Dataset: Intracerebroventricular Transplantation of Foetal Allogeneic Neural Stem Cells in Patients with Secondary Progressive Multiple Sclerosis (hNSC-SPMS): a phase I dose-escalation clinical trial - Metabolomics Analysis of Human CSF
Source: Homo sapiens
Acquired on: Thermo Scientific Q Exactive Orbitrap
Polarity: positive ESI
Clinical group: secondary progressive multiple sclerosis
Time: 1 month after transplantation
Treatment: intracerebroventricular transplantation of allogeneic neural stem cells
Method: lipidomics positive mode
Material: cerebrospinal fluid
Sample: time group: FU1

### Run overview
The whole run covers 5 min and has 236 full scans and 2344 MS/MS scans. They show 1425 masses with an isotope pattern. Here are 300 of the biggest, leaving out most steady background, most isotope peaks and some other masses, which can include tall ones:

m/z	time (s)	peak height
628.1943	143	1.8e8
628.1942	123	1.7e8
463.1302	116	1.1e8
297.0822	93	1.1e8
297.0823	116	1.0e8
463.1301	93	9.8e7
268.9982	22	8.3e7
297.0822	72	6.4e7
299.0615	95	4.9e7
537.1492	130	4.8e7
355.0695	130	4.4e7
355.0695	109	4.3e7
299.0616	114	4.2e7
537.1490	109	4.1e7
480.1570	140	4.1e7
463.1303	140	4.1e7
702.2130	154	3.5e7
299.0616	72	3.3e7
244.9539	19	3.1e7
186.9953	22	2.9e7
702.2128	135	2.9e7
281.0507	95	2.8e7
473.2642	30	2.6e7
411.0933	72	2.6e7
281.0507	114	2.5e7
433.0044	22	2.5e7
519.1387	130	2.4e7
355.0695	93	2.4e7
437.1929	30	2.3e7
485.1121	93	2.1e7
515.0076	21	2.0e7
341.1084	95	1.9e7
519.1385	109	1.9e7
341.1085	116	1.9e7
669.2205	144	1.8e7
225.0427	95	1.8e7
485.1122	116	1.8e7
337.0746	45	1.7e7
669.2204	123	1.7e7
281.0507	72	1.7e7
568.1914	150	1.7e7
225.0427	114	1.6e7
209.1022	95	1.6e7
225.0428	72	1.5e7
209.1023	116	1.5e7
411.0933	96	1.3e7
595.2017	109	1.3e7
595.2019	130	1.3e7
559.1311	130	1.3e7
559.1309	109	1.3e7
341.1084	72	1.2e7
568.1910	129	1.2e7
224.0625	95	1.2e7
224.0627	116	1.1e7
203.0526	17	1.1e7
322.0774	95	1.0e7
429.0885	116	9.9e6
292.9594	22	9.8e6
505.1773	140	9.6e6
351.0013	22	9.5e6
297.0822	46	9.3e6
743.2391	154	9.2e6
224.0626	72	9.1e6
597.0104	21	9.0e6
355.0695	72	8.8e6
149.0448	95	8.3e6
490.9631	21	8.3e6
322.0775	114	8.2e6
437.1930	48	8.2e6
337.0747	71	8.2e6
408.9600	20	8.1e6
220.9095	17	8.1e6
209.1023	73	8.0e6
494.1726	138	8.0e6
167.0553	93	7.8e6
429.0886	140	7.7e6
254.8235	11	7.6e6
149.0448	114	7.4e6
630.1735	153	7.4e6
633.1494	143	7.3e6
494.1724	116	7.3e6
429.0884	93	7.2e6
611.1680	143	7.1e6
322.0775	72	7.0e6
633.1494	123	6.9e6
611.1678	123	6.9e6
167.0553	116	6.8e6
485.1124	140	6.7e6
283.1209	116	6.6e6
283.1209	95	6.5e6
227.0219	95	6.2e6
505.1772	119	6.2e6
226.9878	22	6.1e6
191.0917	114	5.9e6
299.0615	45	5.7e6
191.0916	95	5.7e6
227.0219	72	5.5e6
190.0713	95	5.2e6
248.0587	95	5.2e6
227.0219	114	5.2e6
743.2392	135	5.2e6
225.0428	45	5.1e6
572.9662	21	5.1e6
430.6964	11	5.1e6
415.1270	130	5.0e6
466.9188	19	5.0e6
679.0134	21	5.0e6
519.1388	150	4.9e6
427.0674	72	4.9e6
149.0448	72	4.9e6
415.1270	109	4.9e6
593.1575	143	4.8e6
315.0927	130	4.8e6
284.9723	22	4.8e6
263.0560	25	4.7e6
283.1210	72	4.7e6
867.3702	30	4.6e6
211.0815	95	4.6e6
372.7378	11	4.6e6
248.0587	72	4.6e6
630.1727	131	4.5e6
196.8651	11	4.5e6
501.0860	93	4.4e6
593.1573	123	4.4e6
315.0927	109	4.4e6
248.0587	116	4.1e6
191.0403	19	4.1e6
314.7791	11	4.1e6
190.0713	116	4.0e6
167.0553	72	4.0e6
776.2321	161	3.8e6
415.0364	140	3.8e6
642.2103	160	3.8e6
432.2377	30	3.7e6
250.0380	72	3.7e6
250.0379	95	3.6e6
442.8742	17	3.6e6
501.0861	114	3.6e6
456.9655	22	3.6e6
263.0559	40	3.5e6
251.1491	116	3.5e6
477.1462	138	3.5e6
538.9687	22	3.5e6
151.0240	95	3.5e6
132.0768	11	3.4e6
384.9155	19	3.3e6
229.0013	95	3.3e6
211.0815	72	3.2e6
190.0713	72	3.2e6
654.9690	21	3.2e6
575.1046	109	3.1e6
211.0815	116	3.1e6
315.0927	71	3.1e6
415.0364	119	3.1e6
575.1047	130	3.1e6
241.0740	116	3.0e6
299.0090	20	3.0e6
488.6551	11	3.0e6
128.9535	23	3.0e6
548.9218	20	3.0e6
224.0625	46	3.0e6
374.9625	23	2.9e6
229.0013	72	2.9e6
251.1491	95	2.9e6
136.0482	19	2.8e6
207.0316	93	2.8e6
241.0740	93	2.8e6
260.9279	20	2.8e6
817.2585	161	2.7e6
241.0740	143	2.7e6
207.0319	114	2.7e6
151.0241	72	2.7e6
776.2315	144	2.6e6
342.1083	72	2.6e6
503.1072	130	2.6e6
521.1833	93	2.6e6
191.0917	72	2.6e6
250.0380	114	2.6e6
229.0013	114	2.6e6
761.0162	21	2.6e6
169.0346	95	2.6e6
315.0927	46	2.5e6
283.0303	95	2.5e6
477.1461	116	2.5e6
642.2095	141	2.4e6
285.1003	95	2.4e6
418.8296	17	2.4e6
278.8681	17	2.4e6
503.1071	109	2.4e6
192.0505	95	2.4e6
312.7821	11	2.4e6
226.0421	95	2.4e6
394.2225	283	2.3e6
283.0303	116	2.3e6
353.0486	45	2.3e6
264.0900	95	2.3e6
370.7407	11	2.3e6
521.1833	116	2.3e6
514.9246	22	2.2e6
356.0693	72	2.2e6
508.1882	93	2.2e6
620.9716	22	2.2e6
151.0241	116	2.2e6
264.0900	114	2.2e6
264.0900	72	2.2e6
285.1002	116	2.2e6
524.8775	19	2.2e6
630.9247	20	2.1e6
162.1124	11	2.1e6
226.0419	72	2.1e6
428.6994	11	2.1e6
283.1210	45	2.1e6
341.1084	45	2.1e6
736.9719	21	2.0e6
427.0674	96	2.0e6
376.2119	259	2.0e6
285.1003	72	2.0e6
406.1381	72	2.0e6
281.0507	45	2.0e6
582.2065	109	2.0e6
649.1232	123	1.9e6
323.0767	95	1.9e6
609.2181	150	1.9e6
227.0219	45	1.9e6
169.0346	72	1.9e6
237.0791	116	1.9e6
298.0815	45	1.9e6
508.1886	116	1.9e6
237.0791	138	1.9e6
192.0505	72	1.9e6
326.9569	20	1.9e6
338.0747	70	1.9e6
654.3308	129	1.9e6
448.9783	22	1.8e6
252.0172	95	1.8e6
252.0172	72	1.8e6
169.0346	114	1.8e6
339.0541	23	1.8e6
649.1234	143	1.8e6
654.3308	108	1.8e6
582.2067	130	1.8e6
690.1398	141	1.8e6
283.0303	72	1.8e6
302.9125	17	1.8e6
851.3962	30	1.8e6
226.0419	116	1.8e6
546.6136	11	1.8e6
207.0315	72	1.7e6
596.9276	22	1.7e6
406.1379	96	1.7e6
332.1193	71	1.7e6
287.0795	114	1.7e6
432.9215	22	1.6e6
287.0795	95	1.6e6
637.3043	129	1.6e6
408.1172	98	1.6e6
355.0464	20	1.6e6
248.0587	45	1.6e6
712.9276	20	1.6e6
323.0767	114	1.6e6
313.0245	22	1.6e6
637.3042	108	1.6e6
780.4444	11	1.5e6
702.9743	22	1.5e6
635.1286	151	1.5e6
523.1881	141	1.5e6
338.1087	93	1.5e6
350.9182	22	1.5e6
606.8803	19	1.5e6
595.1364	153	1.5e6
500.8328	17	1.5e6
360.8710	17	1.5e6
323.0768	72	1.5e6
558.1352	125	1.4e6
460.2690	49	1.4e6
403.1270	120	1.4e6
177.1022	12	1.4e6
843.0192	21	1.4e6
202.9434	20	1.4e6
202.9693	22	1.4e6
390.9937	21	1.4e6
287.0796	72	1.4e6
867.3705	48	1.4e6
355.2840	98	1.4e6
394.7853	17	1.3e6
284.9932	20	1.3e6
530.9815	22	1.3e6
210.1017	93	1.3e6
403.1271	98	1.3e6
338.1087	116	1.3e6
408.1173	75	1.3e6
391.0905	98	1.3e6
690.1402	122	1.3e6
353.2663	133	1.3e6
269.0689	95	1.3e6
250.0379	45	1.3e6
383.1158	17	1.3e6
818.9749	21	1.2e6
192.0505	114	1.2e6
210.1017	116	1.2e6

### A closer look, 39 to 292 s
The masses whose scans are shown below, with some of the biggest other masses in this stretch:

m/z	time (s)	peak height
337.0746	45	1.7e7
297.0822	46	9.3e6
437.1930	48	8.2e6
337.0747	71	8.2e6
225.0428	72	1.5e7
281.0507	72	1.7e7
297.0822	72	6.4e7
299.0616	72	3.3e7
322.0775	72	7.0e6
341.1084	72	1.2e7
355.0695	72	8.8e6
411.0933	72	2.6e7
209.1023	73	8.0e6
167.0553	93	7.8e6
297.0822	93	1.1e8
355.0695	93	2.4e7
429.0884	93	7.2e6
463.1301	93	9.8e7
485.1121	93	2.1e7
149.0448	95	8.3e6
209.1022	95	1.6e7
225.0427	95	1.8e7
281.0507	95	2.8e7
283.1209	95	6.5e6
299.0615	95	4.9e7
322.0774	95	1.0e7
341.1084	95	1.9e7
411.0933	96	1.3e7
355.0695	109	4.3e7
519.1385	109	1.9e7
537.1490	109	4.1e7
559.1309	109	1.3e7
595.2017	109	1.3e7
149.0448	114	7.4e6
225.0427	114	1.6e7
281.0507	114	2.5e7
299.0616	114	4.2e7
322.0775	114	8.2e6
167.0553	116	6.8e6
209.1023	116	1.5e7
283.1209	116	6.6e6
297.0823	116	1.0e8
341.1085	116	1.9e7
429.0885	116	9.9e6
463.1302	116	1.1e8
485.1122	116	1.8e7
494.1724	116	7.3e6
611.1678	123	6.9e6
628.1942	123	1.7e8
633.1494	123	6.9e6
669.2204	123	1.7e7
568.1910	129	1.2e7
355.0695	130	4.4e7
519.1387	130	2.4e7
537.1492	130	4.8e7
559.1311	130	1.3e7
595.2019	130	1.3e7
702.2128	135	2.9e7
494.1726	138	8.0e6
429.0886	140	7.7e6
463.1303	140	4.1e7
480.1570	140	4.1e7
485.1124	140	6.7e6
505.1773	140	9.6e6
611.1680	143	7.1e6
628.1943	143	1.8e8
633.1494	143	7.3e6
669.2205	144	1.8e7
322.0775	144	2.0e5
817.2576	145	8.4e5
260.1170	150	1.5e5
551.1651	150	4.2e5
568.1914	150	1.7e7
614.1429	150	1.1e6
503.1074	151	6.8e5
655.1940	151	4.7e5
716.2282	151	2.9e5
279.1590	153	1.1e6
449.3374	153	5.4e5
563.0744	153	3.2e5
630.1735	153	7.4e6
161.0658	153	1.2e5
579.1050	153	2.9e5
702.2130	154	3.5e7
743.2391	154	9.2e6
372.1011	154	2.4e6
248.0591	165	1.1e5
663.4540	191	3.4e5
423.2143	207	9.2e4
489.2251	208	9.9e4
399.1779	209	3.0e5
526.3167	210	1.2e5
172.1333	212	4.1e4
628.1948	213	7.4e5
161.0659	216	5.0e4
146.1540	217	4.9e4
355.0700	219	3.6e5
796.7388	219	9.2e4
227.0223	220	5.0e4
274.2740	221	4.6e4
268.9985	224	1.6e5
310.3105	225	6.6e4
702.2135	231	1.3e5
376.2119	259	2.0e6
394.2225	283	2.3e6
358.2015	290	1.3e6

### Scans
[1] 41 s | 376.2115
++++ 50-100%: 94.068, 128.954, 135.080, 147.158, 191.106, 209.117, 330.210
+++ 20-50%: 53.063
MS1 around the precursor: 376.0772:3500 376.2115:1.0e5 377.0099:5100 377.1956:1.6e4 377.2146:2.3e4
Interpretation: [M+NH4]+ of C21H26O5, probably Bisphenol A (2,3-dihydroxypropyl) glycidyl ether, CC(C)(c1ccc(OCC(O)CO)cc1)c1ccc(OCC2CO2)cc1.

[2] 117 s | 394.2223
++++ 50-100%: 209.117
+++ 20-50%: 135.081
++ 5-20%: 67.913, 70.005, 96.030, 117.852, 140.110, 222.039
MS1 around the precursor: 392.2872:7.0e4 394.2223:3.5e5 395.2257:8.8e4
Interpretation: [M+NH4]+ of C21H28O6, probably Bisphenol A bis(2,3-dihydroxypropyl) ether, CC(C)(c1ccc(OCC(O)CO)cc1)c1ccc(OCC(O)CO)cc1. Likely class: Benzene and substituted derivatives.
Assigned peaks: 209.117 C12H17O3+ (piece *C(C)(C)c1ccc(OCC(O)CO)cc1); 135.081 C9H11O+
Possible structures for C21H28O6 [M+NH4]+ (probability): Bisphenol A bis(2,3-dihydroxypropyl) ether, CC(C)(c1ccc(OCC(O)CO)cc1)c1ccc(OCC(O)CO)cc1, p=0.84; none of these, p=0.16

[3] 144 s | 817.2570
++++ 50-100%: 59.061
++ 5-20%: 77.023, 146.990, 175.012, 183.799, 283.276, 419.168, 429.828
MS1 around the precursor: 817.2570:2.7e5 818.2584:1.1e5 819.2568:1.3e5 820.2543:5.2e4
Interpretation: No confident match or formula.

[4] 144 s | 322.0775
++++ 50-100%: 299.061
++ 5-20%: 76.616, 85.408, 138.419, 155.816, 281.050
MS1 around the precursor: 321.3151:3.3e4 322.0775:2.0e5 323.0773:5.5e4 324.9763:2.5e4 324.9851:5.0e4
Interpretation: Reads as siloxane background ion. A better scan would help confirm this.

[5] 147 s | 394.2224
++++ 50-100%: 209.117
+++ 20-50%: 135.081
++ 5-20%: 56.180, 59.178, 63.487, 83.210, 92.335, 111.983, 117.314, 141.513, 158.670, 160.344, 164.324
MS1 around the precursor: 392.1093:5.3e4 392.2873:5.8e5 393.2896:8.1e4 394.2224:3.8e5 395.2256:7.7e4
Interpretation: [M+NH4]+ of C21H28O6, probably Bisphenol A bis(2,3-dihydroxypropyl) ether, CC(C)(c1ccc(OCC(O)CO)cc1)c1ccc(OCC(O)CO)cc1. Likely class: Benzene and substituted derivatives.
Assigned peaks: 209.117 C12H17O3+ (piece *C(C)(C)c1ccc(OCC(O)CO)cc1); 135.081 C9H11O+
Possible structures for C21H28O6 [M+NH4]+ (probability): Bisphenol A bis(2,3-dihydroxypropyl) ether, CC(C)(c1ccc(OCC(O)CO)cc1)c1ccc(OCC(O)CO)cc1, p=0.81; none of these, p=0.19

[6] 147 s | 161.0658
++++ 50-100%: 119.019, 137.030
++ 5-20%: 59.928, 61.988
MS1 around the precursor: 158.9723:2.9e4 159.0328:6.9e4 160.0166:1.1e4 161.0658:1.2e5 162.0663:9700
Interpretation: Probably not a sample metabolite as such: magnesium adduct ion, MgC5H13O4+. A better scan would help confirm this.

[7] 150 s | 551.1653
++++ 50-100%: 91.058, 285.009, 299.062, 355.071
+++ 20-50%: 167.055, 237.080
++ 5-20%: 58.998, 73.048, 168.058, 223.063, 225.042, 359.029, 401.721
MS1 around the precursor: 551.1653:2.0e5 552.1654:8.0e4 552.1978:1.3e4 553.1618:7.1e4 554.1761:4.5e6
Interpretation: Reads as siloxane background ion.

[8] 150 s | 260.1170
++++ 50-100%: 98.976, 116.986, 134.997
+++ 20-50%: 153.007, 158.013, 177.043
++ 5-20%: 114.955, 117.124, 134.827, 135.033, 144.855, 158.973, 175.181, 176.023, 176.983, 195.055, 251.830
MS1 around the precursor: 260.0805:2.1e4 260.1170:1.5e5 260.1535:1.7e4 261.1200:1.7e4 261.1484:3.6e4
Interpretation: Probably not a sample metabolite as such: calcium adduct ion, CaC10H22NO4+.

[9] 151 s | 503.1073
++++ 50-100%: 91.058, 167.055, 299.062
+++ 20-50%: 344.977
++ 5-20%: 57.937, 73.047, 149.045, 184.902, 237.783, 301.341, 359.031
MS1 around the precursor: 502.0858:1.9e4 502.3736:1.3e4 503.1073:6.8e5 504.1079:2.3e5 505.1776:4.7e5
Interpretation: Reads as siloxane background ion.

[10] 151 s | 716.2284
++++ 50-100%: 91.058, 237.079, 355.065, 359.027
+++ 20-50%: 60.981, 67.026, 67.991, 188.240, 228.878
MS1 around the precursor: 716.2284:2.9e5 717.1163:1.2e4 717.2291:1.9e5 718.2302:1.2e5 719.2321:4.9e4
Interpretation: Reads as siloxane background ion. A better scan would help confirm this.

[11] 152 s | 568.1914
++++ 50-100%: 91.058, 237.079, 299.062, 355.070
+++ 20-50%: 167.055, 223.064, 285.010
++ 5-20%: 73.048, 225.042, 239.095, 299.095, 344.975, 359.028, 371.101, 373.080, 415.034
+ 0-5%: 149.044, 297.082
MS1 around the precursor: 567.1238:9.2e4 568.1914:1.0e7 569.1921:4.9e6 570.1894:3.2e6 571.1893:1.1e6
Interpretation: Reads as siloxane background ion.

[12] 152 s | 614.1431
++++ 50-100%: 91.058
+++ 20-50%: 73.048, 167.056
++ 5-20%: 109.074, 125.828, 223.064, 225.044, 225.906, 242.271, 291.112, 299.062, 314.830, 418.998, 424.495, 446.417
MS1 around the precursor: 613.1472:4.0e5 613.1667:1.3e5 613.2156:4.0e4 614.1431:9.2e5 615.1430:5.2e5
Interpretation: Reads as siloxane background ion.

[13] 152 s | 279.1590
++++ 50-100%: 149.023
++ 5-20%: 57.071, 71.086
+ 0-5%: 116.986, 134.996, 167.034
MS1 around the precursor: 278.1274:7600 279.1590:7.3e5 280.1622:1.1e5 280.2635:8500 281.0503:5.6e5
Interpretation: [M+H]+ of C16H22O4; best candidate, uncertain: MEHP, CCCCC(CC)COC(=O)c1ccccc1C(=O)O. Likely class: Benzene and substituted derivatives.
Assigned peaks: 167.034 C8H7O4+ (loss of C8H16); 149.023 C8H5O3+ (loss of C8H18O); 71.086 C5H11+; 57.071 C4H9+
Possible structures for C16H22O4 [M+H]+ (probability): MEHP, CCCCC(CC)COC(=O)c1ccccc1C(=O)O, p=0.55; Dibutyl phthalate, CCCCOC(=O)c1ccccc1C(=O)OCCCC, p=0.08; Octyl hydrogen phthalate, CCCCCCCCOC(=O)c1ccccc1C(=O)O, p=0.06; Diisobutyl phthalate, CC(C)COC(=O)c1ccccc1C(=O)OCC(C)C, p=0.04; none of these, p=0.27

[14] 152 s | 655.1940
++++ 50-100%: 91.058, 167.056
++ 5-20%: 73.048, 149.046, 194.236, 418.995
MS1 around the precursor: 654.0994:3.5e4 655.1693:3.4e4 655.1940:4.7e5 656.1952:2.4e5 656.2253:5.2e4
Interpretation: Reads as siloxane background ion.

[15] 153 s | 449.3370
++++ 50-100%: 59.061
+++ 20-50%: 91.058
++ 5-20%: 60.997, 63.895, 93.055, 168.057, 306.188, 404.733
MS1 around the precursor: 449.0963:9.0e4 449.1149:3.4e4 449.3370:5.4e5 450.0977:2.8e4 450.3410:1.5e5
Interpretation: Best ion formula, uncertain: C26H45N2O4+. A better scan would help confirm this.
Assigned peaks: 93.055 C3H9O3+; 59.061 C2H7N2+

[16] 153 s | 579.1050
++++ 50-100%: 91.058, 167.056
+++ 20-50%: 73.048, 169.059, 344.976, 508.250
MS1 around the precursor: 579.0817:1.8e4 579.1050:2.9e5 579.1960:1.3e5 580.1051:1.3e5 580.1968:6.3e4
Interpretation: Reads as siloxane background ion. A better scan would help confirm this.

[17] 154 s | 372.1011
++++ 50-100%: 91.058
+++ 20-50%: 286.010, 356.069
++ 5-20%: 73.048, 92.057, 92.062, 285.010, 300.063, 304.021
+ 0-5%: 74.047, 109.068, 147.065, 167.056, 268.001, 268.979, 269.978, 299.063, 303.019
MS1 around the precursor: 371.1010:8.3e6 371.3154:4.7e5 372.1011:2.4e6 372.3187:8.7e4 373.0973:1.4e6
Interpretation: Candidate ion formulas, none certain: C18H18N3O4S+, score 0.20.

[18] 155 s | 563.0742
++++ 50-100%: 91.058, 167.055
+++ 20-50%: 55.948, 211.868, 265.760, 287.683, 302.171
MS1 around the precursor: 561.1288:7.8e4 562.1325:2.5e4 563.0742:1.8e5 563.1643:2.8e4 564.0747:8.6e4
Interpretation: Reads as siloxane background ion. A better scan would help confirm this.

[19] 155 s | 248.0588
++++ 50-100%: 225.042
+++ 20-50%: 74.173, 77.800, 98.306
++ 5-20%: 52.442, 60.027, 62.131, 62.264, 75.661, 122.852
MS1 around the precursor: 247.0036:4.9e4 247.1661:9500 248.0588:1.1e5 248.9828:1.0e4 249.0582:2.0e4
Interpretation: Reads as siloxane background ion. A better scan would help confirm this.

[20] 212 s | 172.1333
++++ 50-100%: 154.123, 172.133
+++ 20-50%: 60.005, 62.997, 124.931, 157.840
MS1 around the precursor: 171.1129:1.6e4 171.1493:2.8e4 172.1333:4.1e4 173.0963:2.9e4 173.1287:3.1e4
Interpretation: The ion is C9H18NO2+.

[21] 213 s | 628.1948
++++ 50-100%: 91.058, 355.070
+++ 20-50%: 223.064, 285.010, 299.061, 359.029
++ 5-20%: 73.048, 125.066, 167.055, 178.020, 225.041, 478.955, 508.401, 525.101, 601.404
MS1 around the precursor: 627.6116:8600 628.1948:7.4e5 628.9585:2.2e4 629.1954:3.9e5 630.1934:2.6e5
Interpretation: Reads as siloxane background ion.

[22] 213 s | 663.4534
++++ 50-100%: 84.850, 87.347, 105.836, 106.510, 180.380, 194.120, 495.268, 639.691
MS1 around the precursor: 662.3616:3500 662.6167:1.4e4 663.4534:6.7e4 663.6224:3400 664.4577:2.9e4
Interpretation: The ion is C42H64O4P+. A better scan would help confirm this. Much of the strong signal is not assigned to this ion.

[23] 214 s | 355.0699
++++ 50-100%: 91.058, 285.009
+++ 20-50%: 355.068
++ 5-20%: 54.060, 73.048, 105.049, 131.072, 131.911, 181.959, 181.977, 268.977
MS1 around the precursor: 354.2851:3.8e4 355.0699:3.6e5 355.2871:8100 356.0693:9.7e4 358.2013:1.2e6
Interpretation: Reads as siloxane background ion.

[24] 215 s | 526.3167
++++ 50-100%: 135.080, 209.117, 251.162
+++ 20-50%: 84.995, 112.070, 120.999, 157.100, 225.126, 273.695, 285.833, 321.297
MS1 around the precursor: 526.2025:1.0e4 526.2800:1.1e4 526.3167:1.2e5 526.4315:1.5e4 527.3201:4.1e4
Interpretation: The ion is C31H44NO6+. A better scan would help confirm this.

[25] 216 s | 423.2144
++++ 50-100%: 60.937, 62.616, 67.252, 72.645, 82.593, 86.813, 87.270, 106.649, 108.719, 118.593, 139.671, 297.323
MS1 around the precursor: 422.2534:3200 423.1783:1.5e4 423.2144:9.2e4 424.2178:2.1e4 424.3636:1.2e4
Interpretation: The ion is C24H32NaO5+. This ion alone may not settle the call. Much of the strong signal is not assigned to this ion.

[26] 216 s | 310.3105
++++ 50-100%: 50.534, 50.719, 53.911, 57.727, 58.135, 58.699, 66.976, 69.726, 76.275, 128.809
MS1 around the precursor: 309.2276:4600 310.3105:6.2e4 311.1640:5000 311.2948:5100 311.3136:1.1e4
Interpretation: The ion is C20H40NO+. A better scan would help confirm this. Much of the strong signal is not assigned to this ion.

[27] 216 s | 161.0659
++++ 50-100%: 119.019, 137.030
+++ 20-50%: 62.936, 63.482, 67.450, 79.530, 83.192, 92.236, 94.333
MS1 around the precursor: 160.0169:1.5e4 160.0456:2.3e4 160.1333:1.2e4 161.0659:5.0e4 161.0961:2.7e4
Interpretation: Probably not a sample metabolite as such: magnesium adduct ion, MgC5H13O4+. A better scan would help confirm this. The spectrum may be mixed.

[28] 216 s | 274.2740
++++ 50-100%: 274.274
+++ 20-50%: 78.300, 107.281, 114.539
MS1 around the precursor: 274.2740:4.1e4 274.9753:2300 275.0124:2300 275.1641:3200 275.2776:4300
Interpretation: Best ion formula, uncertain: C16H36NO2+. A better scan would help confirm this.

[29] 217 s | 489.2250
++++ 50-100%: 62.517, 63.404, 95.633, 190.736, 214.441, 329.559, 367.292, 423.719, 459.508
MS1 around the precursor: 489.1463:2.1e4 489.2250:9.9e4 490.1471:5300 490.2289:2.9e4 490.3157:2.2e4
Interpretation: The ion is C28H34NaO6+. This ion alone may not settle the call. Much of the strong signal is not assigned to this ion.

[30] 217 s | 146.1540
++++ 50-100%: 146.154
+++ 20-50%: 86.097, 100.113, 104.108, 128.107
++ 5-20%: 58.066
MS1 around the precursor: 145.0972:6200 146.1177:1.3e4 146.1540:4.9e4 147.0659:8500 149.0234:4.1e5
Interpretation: Likely formula C8H19NO ([M+H]+, ion C8H20NO+).
Assigned peaks: 146.154 precursor; 104.108 C5H14NO+ (loss of C3H6); 100.113 C6H14N+ (loss of C2H6O); 86.097 C5H12N+ (loss of C3H8O); 58.066 C3H8N+ (loss of C5H12O)

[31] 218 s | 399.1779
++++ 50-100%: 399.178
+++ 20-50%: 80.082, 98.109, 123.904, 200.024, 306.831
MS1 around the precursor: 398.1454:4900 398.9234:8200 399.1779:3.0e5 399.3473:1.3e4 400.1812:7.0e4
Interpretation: The ion is C21H28NaO6+. This ion alone may not settle the call.

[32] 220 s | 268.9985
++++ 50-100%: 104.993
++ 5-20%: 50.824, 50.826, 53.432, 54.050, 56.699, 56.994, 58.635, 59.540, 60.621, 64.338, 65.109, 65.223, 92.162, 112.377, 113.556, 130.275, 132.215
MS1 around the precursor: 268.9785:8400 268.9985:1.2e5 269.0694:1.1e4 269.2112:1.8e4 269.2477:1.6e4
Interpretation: Probably not a sample metabolite as such: salt cluster ion, C6H9O6Na4+. A better scan would help confirm this.

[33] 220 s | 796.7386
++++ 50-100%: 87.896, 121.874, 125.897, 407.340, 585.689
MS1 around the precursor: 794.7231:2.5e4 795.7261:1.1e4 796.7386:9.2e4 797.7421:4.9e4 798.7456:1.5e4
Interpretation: Best ion formula, uncertain: C49H98NO6+. Much of the strong signal is not assigned to this ion.

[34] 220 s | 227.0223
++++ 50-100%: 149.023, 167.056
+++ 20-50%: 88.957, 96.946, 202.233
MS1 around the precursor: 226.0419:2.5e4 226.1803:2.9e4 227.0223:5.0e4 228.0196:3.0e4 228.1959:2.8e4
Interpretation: Reads as siloxane background ion. A better scan would help confirm this. The spectrum may be mixed.

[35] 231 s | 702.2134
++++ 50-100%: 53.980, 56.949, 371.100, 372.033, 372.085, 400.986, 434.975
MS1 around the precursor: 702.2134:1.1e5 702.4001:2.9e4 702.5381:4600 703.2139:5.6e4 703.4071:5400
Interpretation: Formula only (level 4): C30H34F3N3O13, [M+H]+.
Assigned peaks: 434.975 C13H5F2N2O13+

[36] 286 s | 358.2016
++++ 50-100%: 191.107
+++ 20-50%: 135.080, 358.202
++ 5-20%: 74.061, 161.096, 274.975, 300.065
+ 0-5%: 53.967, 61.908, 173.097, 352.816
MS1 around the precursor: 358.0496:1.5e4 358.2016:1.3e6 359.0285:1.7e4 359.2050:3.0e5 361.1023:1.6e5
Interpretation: The ion is C21H28NO4+. Likely class: Benzene and substituted derivatives.
Assigned peaks: 358.202 precursor; 191.107 C12H15O2+ (loss of C9H13NO2); 173.097 C12H13O+ (loss of C9H15NO3); 161.096 C11H13O+ (loss of C10H15NO3); 135.080 C9H11O+

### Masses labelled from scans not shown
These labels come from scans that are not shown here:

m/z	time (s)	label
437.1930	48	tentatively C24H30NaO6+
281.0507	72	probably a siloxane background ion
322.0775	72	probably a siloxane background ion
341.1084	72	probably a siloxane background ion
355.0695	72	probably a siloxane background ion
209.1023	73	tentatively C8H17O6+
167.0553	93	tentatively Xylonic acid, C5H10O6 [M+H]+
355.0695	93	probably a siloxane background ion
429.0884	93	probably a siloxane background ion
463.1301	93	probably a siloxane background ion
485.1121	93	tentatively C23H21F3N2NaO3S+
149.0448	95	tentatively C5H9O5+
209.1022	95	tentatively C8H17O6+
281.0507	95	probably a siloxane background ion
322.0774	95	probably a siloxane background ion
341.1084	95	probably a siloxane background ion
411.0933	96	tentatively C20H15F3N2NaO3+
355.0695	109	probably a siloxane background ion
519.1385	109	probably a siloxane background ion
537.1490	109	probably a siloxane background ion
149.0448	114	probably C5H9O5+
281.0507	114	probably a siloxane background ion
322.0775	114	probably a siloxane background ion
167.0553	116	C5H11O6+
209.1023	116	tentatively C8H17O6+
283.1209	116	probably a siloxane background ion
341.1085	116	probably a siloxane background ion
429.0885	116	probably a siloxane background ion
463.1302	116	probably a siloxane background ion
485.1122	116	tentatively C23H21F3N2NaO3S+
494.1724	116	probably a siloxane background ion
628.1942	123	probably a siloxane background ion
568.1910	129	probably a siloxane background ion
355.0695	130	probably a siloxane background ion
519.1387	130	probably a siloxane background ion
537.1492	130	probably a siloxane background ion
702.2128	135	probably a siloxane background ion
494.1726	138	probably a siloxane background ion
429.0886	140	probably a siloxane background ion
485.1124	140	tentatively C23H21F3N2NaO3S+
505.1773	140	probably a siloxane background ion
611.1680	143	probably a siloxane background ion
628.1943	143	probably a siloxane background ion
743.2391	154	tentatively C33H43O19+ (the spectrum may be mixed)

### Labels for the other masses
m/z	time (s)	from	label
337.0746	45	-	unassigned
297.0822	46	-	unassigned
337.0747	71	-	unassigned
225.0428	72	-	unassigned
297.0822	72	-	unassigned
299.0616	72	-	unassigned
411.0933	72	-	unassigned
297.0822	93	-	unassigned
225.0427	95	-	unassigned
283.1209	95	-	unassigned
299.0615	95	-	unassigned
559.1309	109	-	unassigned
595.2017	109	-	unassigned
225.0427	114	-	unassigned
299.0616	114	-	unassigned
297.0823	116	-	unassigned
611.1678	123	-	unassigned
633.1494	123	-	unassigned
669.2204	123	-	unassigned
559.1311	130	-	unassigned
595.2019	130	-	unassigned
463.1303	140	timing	probably [M+H]+ of the molecule that gives 485.1124 (tentatively C23H21F3N2O3S)
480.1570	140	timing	probably [M+NH4]+ of the molecule that gives 485.1124 (tentatively C23H21F3N2O3S)
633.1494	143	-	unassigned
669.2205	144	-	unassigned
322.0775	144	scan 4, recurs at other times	probably a siloxane background ion (perhaps background, or a peak's tail)
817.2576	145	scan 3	unassigned
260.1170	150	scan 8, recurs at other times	probably a calcium adduct ion (perhaps background, or a peak's tail)
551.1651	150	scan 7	probably a siloxane background ion
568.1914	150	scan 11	probably a siloxane background ion
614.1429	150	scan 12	probably a siloxane background ion
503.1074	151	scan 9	probably a siloxane background ion
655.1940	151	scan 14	probably a siloxane background ion
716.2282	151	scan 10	probably a siloxane background ion
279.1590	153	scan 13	tentatively MEHP, C16H22O4 [M+H]+, usually a lab contaminant
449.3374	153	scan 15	tentatively C26H45N2O4+
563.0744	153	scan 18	probably a siloxane background ion
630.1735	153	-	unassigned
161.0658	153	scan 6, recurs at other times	probably a magnesium adduct ion (perhaps background, or a peak's tail)
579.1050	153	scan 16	probably a siloxane background ion
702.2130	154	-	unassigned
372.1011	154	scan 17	unassigned
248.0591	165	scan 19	probably a siloxane background ion
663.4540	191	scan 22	probably C42H64O4P+ (the spectrum may be mixed)
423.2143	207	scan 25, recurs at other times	probably C24H32NaO5+ (the spectrum may be mixed) (perhaps background, or a peak's tail)
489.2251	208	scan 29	probably C28H34NaO6+ (the spectrum may be mixed)
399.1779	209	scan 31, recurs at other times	probably C21H28NaO6+ (perhaps background, or a peak's tail)
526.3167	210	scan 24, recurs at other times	probably C31H44NO6+ (perhaps background, or a peak's tail)
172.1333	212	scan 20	probably C9H18NO2+
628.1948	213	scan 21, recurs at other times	probably a siloxane background ion (perhaps background, or a peak's tail)
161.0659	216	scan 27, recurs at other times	probably a magnesium adduct ion (perhaps background, or a peak's tail)
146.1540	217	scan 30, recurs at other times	probably C8H19NO [M+H]+ (perhaps background, or a peak's tail)
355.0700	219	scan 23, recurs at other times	probably a siloxane background ion (perhaps background, or a peak's tail)
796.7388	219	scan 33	tentatively C49H98NO6+ (the spectrum may be mixed)
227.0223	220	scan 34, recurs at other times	probably a siloxane background ion (perhaps background, or a peak's tail)
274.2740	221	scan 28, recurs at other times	tentatively C16H36NO2+ (perhaps background, or a peak's tail)
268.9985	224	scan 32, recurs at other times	probably a salt cluster ion (perhaps background, or a peak's tail)
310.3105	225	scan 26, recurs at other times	probably C20H40NO+ (the spectrum may be mixed) (perhaps background, or a peak's tail)
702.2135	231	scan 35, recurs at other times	probably C30H34F3N3O13 [M+H]+ (perhaps background, or a peak's tail)
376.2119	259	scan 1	likely Bisphenol A (2,3-dihydroxypropyl) glycidyl ether, C21H26O5 [M+NH4]+, usually a lab contaminant
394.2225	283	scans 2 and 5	likely Bisphenol A bis(2,3-dihydroxypropyl) ether, C21H28O6 [M+NH4]+, usually a lab contaminant
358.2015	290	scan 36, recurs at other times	C21H28NO4+ (perhaps background, or a peak's tail)

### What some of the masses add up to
- At 140 s, 3 masses probably come from one molecule, C23H21F3N2O3S: 485.1124 [M+Na]+, 463.1303 [M+H]+ and 480.1570 [M+NH4]+.